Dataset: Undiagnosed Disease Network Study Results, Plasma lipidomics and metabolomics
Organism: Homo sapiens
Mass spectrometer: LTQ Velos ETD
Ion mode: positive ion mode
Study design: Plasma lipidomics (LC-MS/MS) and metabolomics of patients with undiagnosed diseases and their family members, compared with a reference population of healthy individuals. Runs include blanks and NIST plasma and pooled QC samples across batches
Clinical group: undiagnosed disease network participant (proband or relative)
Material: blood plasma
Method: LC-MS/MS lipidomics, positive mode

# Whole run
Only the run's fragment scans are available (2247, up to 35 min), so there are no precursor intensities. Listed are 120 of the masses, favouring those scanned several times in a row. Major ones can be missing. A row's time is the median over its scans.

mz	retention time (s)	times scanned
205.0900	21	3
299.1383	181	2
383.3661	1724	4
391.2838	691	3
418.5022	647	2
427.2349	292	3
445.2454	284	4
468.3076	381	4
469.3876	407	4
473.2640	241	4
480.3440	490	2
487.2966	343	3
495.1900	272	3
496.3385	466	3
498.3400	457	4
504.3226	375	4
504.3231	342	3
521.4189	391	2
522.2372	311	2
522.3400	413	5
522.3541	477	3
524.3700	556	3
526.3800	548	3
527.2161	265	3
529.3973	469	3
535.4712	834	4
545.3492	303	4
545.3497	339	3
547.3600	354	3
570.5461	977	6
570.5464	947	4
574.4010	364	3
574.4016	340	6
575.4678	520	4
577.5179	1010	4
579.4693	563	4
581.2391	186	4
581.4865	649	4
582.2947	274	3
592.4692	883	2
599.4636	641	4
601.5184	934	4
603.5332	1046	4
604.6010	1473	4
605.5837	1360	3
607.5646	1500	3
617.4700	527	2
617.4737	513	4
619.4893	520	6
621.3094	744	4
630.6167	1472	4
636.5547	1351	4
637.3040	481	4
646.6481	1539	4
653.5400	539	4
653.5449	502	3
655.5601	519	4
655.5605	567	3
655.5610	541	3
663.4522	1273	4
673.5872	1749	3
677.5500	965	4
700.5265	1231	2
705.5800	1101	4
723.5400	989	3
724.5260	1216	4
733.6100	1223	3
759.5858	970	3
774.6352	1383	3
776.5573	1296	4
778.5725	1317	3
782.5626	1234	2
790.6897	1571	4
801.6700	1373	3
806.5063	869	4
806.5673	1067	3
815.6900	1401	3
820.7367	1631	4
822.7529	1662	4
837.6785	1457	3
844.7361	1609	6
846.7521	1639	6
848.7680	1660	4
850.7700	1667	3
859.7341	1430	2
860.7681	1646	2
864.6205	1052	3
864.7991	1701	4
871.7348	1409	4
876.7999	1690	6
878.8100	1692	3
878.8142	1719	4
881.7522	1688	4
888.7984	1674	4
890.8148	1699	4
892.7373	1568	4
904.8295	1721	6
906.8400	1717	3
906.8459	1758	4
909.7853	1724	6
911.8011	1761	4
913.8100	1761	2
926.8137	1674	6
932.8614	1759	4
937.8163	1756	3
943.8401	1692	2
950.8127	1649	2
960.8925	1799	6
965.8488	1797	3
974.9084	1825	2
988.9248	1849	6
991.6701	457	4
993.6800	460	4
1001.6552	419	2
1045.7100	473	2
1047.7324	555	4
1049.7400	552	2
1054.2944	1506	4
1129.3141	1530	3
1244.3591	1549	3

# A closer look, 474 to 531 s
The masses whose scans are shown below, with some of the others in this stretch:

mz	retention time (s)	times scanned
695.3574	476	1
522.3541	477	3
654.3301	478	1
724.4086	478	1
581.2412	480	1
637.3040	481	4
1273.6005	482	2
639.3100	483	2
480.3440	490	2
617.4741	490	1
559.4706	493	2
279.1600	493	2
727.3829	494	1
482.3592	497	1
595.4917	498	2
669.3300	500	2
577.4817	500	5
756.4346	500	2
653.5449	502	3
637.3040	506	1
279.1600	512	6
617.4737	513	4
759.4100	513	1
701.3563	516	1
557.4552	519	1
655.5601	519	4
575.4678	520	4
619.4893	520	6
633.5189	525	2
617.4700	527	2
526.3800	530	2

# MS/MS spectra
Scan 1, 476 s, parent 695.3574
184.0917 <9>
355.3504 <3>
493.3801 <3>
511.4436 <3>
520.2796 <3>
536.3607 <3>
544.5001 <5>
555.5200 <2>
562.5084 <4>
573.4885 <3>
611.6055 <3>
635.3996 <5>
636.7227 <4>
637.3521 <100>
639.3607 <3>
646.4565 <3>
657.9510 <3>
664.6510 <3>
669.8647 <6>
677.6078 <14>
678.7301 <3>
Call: Ion formula probably C35H57N2O8P2+. Another ion of the same compound would help confirm this. (p = 0.51).
Peaks: 637.3521 C33H55N2O6P2+ (loss of C2H2O2)

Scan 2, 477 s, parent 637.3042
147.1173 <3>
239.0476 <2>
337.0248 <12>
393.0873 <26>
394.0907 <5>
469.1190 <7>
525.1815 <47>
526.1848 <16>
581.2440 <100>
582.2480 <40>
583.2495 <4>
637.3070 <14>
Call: Ion formula probably C33H51O8P2+. (p = 0.58).
Peaks: 637.3070 C33H51O8P2+ precursor; 581.2440 C29H43O8P2+ (loss of C4H8); 525.1815 C25H35O8P2+ (loss of C8H16); 393.0873 C15H23O8P2+; 337.0248 C18H10O5P+
Chance of each structure for C33H50O8P2 [M+H]+: CC(C)(C)c1ccc(OP2(=O)OCC3(CO2)COP(=O)(Oc2ccc(C(C)(C)C)cc2C(C)(C)C)OC3)c(C(C)(C)C)c1, p=47%; not listed, p=53%

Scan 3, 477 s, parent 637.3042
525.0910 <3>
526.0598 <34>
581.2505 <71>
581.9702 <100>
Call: Ion formula probably C33H51O8P2+. Another ion of the same compound would help confirm this. Much of the strong signal is not assigned to this ion.

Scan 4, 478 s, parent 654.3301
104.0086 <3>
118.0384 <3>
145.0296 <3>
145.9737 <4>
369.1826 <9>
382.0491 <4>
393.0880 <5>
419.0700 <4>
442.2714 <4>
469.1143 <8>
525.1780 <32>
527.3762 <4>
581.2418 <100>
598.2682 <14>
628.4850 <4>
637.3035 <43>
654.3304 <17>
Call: Ion formula probably C33H54NO8P2+. (p = 0.58).
Peaks: 654.3304 C33H54NO8P2+ precursor; 637.3035 C33H51O8P2+ (loss of NH3); 598.2682 C29H46NO8P2+ (loss of C4H8); 581.2418 C29H43O8P2+ (loss of C4H11N); 525.1780 C25H35O8P2+ (loss of C8H19N); 369.1826 C19H30O5P+
Chance of each structure for C33H50O8P2 [M+NH4]+: CC(C)(C)c1ccc(OP2(=O)OCC3(CO2)COP(=O)(Oc2ccc(C(C)(C)C)cc2C(C)(C)C)OC3)c(C(C)(C)C)c1, p=33%; not listed, p=67%

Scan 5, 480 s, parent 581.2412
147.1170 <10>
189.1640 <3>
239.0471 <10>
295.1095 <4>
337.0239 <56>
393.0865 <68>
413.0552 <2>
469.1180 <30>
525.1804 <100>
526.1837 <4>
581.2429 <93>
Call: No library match. Ranked ion formulas (unconfirmed): C29H43O8P2+ 0.18. Neutral losses: C4H8 to 525.1804. Fragments with one fitting formula: 147.1170 C11H15+.

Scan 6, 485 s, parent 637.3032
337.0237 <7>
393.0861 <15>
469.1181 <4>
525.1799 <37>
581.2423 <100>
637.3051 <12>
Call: Ion formula probably C33H51O8P2+. Another ion of the same compound would help confirm this. (p = 0.71).
Peaks: 637.3051 C33H51O8P2+ precursor; 581.2423 C29H43O8P2+ (loss of C4H8); 525.1799 C25H35O8P2+ (loss of C8H16); 469.1181 C21H27O8P2+ (loss of C12H24); 393.0861 C15H23O8P2+; 337.0237 C11H15O8P2+

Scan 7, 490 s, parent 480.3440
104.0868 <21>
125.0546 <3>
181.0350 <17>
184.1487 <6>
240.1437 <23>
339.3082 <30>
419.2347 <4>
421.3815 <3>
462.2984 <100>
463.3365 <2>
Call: Ion formula probably C24H51NO6P+. A better scan would help confirm this. Much of the strong signal is not assigned to this ion.

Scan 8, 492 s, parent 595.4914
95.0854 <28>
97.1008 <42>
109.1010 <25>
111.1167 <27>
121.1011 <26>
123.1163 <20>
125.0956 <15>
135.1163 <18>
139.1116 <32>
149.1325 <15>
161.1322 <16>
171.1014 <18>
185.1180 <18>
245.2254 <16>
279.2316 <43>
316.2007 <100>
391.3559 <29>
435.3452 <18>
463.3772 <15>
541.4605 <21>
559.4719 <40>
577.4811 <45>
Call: Ion formula C36H67O6+; adduct and structure open. Another ion of the same compound would help confirm this. (p = 0.92).
Peaks: 577.4811 C36H65O5+ (loss of H2O); 559.4719 C36H63O4+ (loss of 2 H2O); 541.4605 C36H61O3+ (loss of 3 H2O); 463.3772 C29H51O4+ (loss of C7H16O2); 435.3452 C27H47O4+ (loss of C9H20O2); 391.3559 C26H47O2+; 279.2316 C18H31O2+; 245.2254 C18H29+; 171.1014 C9H15O3+; 161.1322 C12H17+; 149.1325 C11H17+; 139.1116 C9H15O+; 135.1163 C10H15+; 125.0956 C8H13O+; 123.1163 C9H15+; 121.1011 C9H13+; 111.1167 C8H15+; 109.1010 C8H13+; 97.1008 C7H13+; 95.0854 C7H11+

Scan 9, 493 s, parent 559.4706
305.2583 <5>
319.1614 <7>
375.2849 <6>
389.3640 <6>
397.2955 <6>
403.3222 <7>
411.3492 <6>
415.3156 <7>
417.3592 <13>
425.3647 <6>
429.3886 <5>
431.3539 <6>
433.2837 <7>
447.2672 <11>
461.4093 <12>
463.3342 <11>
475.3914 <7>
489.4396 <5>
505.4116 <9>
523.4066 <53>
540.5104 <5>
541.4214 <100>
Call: Ion formula C36H63O4+; adduct and structure open. A better scan would help confirm this. Much of the strong signal is not assigned to this ion.

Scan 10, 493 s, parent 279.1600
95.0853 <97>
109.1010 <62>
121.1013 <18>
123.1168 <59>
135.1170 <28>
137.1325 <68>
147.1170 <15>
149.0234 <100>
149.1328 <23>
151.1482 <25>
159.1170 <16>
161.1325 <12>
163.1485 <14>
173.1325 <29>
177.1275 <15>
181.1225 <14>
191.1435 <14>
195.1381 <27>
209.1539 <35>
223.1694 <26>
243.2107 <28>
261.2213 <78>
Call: Likely formula C16H22O4 ([M+H]+, ion C16H23O4+). (p = 0.95). Class: Benzene and substituted derivatives.
Peaks: 223.1694 C14H23O2+ (loss of C2O2); 209.1539 C13H21O2+ (loss of C3H2O2); 195.1381 C12H19O2+ (loss of C4H4O2); 191.1435 C13H19O+ (loss of C3H4O3); 181.1225 C11H17O2+ (loss of C5H6O2); 177.1275 C12H17O+ (loss of C4H6O3); 173.1325 C13H17+ (loss of C3H6O4); 163.1485 C12H19+ (loss of C4H4O4); 161.1325 C12H17+ (loss of C4H6O4); 159.1170 C12H15+ (loss of C4H8O4); 151.1482 C11H19+ (loss of C5H4O4); 149.1328 C11H17+ (loss of C5H6O4); 149.0234 C8H5O3+ (loss of C8H18O); 147.1170 C11H15+ (loss of C5H8O4); 137.1325 C10H17+ (loss of C6H6O4); 135.1170 C10H15+ (loss of C6H8O4); 123.1168 C9H15+ (loss of C7H8O4); 121.1013 C9H13+ (loss of C7H10O4); 109.1010 C8H13+ (loss of C8H10O4); 95.0853 C7H11+ (loss of C9H12O4)

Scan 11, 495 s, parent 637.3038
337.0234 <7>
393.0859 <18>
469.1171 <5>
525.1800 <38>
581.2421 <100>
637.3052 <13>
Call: Ion formula probably C33H51O8P2+. Another ion of the same compound would help confirm this. (p = 0.65).
Peaks: 637.3052 C33H51O8P2+ precursor; 581.2421 C29H43O8P2+ (loss of C4H8); 525.1800 C25H35O8P2+ (loss of C8H16); 469.1171 C21H27O8P2+ (loss of C12H24); 393.0859 C15H23O8P2+; 337.0234 C11H15O8P2+

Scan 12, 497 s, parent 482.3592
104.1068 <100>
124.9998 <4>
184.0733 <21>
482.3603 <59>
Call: Probably LPC O-16:0, C24H52NO6P, as [M+H]+. (p = 0.84).
Peaks: 482.3603 C24H53NO6P+ precursor; 184.0733 C5H15NO4P+; 104.1068 C5H14NO+

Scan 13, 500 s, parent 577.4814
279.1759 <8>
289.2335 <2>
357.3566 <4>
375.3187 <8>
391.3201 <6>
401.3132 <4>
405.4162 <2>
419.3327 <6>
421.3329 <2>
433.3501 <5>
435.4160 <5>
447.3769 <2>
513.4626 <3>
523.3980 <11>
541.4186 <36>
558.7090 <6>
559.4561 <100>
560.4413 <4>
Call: Ion formula C36H65O5+; adduct and structure open. A better scan would help confirm this. Much of the strong signal is not assigned to this ion.

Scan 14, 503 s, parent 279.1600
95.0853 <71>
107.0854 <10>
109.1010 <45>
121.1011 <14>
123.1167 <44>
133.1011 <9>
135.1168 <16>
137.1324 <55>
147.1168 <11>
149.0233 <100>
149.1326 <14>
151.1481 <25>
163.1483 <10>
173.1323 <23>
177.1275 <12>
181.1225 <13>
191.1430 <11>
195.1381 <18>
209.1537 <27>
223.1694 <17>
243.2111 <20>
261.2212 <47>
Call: Likely formula C16H22O4 ([M+H]+, ion C16H23O4+). (p = 0.96).
Peaks: 223.1694 C14H23O2+ (loss of C2O2); 209.1537 C13H21O2+ (loss of C3H2O2); 195.1381 C12H19O2+ (loss of C4H4O2); 191.1430 C13H19O+ (loss of C3H4O3); 181.1225 C11H17O2+ (loss of C5H6O2); 177.1275 C12H17O+ (loss of C4H6O3); 173.1323 C13H17+ (loss of C3H6O4); 163.1483 C12H19+ (loss of C4H4O4); 151.1481 C11H19+ (loss of C5H4O4); 149.1326 C11H17+ (loss of C5H6O4); 149.0233 C8H5O3+ (loss of C8H18O); 147.1168 C11H15+ (loss of C5H8O4); 137.1324 C10H17+ (loss of C6H6O4); 135.1168 C10H15+ (loss of C6H8O4); 133.1011 C10H13+ (loss of C6H10O4); 123.1167 C9H15+ (loss of C7H8O4); 121.1011 C9H13+ (loss of C7H10O4); 109.1010 C8H13+ (loss of C8H10O4); 107.0854 C8H11+ (loss of C8H12O4); 95.0853 C7H11+ (loss of C9H12O4)

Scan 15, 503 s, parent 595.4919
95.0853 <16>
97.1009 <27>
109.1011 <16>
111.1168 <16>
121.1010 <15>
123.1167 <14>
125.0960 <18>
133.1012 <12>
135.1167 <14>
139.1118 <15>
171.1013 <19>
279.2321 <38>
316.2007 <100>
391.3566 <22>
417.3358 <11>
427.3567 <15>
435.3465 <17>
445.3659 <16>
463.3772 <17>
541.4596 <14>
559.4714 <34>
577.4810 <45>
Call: Ion formula C36H67O6+; adduct and structure open. Another ion of the same compound would help confirm this. (p = 0.90).
Peaks: 577.4810 C36H65O5+ (loss of H2O); 559.4714 C36H63O4+ (loss of 2 H2O); 541.4596 C36H61O3+ (loss of 3 H2O); 463.3772 C29H51O4+ (loss of C7H16O2); 435.3465 C27H47O4+ (loss of C9H20O2); 391.3566 C26H47O2+; 279.2321 C18H31O2+; 171.1013 C9H15O3+; 139.1118 C9H15O+; 135.1167 C10H15+; 133.1012 C10H13+; 125.0960 C8H13O+; 123.1167 C9H15+; 121.1010 C9H13+; 111.1168 C8H15+; 109.1011 C8H13+; 97.1009 C7H13+; 95.0853 C7H11+

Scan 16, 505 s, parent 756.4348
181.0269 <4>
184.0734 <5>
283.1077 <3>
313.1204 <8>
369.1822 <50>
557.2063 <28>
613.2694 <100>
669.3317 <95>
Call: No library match. Ranked ion formulas (unconfirmed): C48H58N3O5+ 0.08.

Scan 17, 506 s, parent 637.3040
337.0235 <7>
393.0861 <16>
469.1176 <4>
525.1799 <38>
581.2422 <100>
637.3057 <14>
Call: Tentatively CC(C)(C)c1ccc(OP2(=O)OCC3(CO2)COP(=O)(Oc2ccc(C(C)(C)C)cc2C(C)(C)C)OC3)c(C(C)(C)C)c1 (C33H50O8P2, [M+H]+). A better scan would help confirm this. (p = 0.56).
Peaks: 637.3057 C33H51O8P2+ precursor; 581.2422 C29H43O8P2+ (loss of C4H8); 525.1799 C25H35O8P2+ (loss of C8H16); 469.1176 C21H27O8P2+ (loss of C12H24); 393.0861 C15H23O8P2+; 337.0235 C11H15O8P2+
Chance of each structure for C33H50O8P2 [M+H]+: CC(C)(C)c1ccc(OP2(=O)OCC3(CO2)COP(=O)(Oc2ccc(C(C)(C)C)cc2C(C)(C)C)OC3)c(C(C)(C)C)c1, p=56%; not listed, p=44%

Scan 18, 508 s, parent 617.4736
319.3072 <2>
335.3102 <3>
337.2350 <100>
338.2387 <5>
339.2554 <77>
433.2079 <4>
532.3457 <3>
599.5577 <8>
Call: Ion formula probably C36H66NaO6+. A better scan would help confirm this. (p = 0.82).
Peaks: 337.2350 C18H34NaO4+

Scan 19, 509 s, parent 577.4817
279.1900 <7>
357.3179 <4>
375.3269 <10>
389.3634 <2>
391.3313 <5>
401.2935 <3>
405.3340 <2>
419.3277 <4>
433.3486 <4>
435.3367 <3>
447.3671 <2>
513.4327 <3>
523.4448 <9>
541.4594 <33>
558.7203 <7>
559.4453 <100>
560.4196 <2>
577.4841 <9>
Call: Ion formula C36H65O5+; adduct and structure open. A better scan would help confirm this. Much of the strong signal is not assigned to this ion.

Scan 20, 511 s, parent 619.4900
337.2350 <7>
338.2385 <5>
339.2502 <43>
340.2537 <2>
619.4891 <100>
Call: Ion formula probably C36H68NaO6+. (p = 0.61).
Peaks: 619.4891 C36H68NaO6+ precursor; 339.2502 C18H36NaO4+; 337.2350 C18H34NaO4+

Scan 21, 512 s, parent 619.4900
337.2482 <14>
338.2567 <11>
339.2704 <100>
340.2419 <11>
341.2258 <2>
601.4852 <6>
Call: Ion formula probably C36H68NaO6+. A better scan would help confirm this.

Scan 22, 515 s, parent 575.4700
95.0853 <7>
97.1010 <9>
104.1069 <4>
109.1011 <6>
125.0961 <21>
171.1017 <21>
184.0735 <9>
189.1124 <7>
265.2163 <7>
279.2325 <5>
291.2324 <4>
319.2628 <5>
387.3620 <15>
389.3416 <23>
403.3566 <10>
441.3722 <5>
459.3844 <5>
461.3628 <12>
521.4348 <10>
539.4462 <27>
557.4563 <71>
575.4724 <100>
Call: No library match. Formula: undetermined. Fragments with one fitting formula: 171.1017 C9H15O3+, 125.0961 C8H13O+, 109.1011 C8H13+, 104.1069 C5H14NO+, 97.1010 C7H13+, 95.0853 C7H11+.

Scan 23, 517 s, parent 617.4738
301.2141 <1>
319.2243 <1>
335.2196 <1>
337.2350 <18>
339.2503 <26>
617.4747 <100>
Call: Ion formula probably C36H66NaO6+. (p = 0.68).
Peaks: 617.4747 C36H66NaO6+ precursor; 339.2503 C18H36NaO4+; 337.2350 C18H34NaO4+; 335.2196 C18H32NaO4+

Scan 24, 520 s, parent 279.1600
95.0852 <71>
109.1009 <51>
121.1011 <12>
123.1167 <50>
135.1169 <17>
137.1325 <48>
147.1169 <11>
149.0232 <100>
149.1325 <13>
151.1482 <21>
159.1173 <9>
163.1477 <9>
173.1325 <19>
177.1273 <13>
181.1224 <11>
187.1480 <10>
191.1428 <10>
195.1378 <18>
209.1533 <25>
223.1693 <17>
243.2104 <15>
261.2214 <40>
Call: Likely formula C16H22O4 ([M+H]+, ion C16H23O4+). (p = 0.96). Class: Benzene and substituted derivatives.
Peaks: 223.1693 C14H23O2+ (loss of C2O2); 209.1533 C13H21O2+ (loss of C3H2O2); 195.1378 C12H19O2+ (loss of C4H4O2); 191.1428 C13H19O+ (loss of C3H4O3); 187.1480 C14H19+ (loss of C2H4O4); 181.1224 C11H17O2+ (loss of C5H6O2); 177.1273 C12H17O+ (loss of C4H6O3); 173.1325 C13H17+ (loss of C3H6O4); 163.1477 C12H19+ (loss of C4H4O4); 159.1173 C12H15+ (loss of C4H8O4); 151.1482 C11H19+ (loss of C5H4O4); 149.1325 C11H17+ (loss of C5H6O4); 149.0232 C8H5O3+ (loss of C8H18O); 147.1169 C11H15+ (loss of C5H8O4); 137.1325 C10H17+ (loss of C6H6O4); 135.1169 C10H15+ (loss of C6H8O4); 123.1167 C9H15+ (loss of C7H8O4); 121.1011 C9H13+ (loss of C7H10O4); 109.1009 C8H13+ (loss of C8H10O4); 95.0852 C7H11+ (loss of C9H12O4)

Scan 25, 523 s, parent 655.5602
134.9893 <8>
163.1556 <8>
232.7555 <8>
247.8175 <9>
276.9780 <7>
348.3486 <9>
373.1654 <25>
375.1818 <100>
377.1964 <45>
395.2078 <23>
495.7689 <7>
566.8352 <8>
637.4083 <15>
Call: Ion formula probably C38H75N2O6+. A better scan would help confirm this.

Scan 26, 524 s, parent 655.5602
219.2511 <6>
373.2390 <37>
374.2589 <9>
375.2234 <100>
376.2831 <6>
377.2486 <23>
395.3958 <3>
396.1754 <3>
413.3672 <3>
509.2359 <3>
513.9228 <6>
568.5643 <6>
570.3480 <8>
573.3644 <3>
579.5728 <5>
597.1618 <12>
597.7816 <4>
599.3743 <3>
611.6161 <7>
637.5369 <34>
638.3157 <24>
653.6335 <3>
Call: Ion formula probably C38H75N2O6+. A better scan would help confirm this.

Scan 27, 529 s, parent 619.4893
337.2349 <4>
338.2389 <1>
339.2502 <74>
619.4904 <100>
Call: Ion formula probably C36H68NaO6+. (p = 0.61).
Peaks: 619.4904 C36H68NaO6+ precursor; 339.2502 C18H36NaO4+; 337.2349 C18H34NaO4+

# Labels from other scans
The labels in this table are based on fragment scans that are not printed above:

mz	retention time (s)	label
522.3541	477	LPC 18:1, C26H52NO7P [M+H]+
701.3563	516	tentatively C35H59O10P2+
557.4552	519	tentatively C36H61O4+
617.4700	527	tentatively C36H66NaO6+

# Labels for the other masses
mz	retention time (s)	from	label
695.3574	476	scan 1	tentatively C35H57N2O8P2+
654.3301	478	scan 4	tentatively C33H54NO8P2+
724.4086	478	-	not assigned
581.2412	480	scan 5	not assigned
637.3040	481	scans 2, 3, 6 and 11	tentatively C33H51O8P2+
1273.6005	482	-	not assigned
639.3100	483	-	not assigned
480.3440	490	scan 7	tentatively C24H51NO6P+ (the spectrum may be mixed)
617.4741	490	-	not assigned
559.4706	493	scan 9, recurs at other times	probably C36H63O4+ (the spectrum may be mixed) (perhaps background, or a peak's tail)
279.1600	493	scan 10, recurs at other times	probably C16H22O4 [M+H]+ (perhaps background, or a peak's tail)
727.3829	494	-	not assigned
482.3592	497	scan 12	likely LPC O-16:0, C24H52NO6P [M+H]+
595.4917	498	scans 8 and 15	probably C36H67O6+
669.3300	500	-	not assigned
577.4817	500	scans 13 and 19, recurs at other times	probably C36H65O5+ (the spectrum may be mixed) (perhaps background, or a peak's tail)
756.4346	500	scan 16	not assigned
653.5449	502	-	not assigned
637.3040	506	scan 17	tentatively CC(C)(C)c1ccc(OP2(=O)OCC3(CO2)COP(=O)(Oc2ccc(C(C)(C)C)cc2C(C)(C)C)OC3)c(C(C)(C)C)c1, C33H50O8P2 [M+H]+, usually a lab contaminant
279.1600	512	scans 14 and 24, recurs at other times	probably C16H22O4 [M+H]+ (perhaps background, or a peak's tail)
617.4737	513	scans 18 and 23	tentatively C36H66NaO6+
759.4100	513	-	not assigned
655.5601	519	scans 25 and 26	tentatively C38H75N2O6+
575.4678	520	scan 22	not assigned
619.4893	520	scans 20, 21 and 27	tentatively C36H68NaO6+
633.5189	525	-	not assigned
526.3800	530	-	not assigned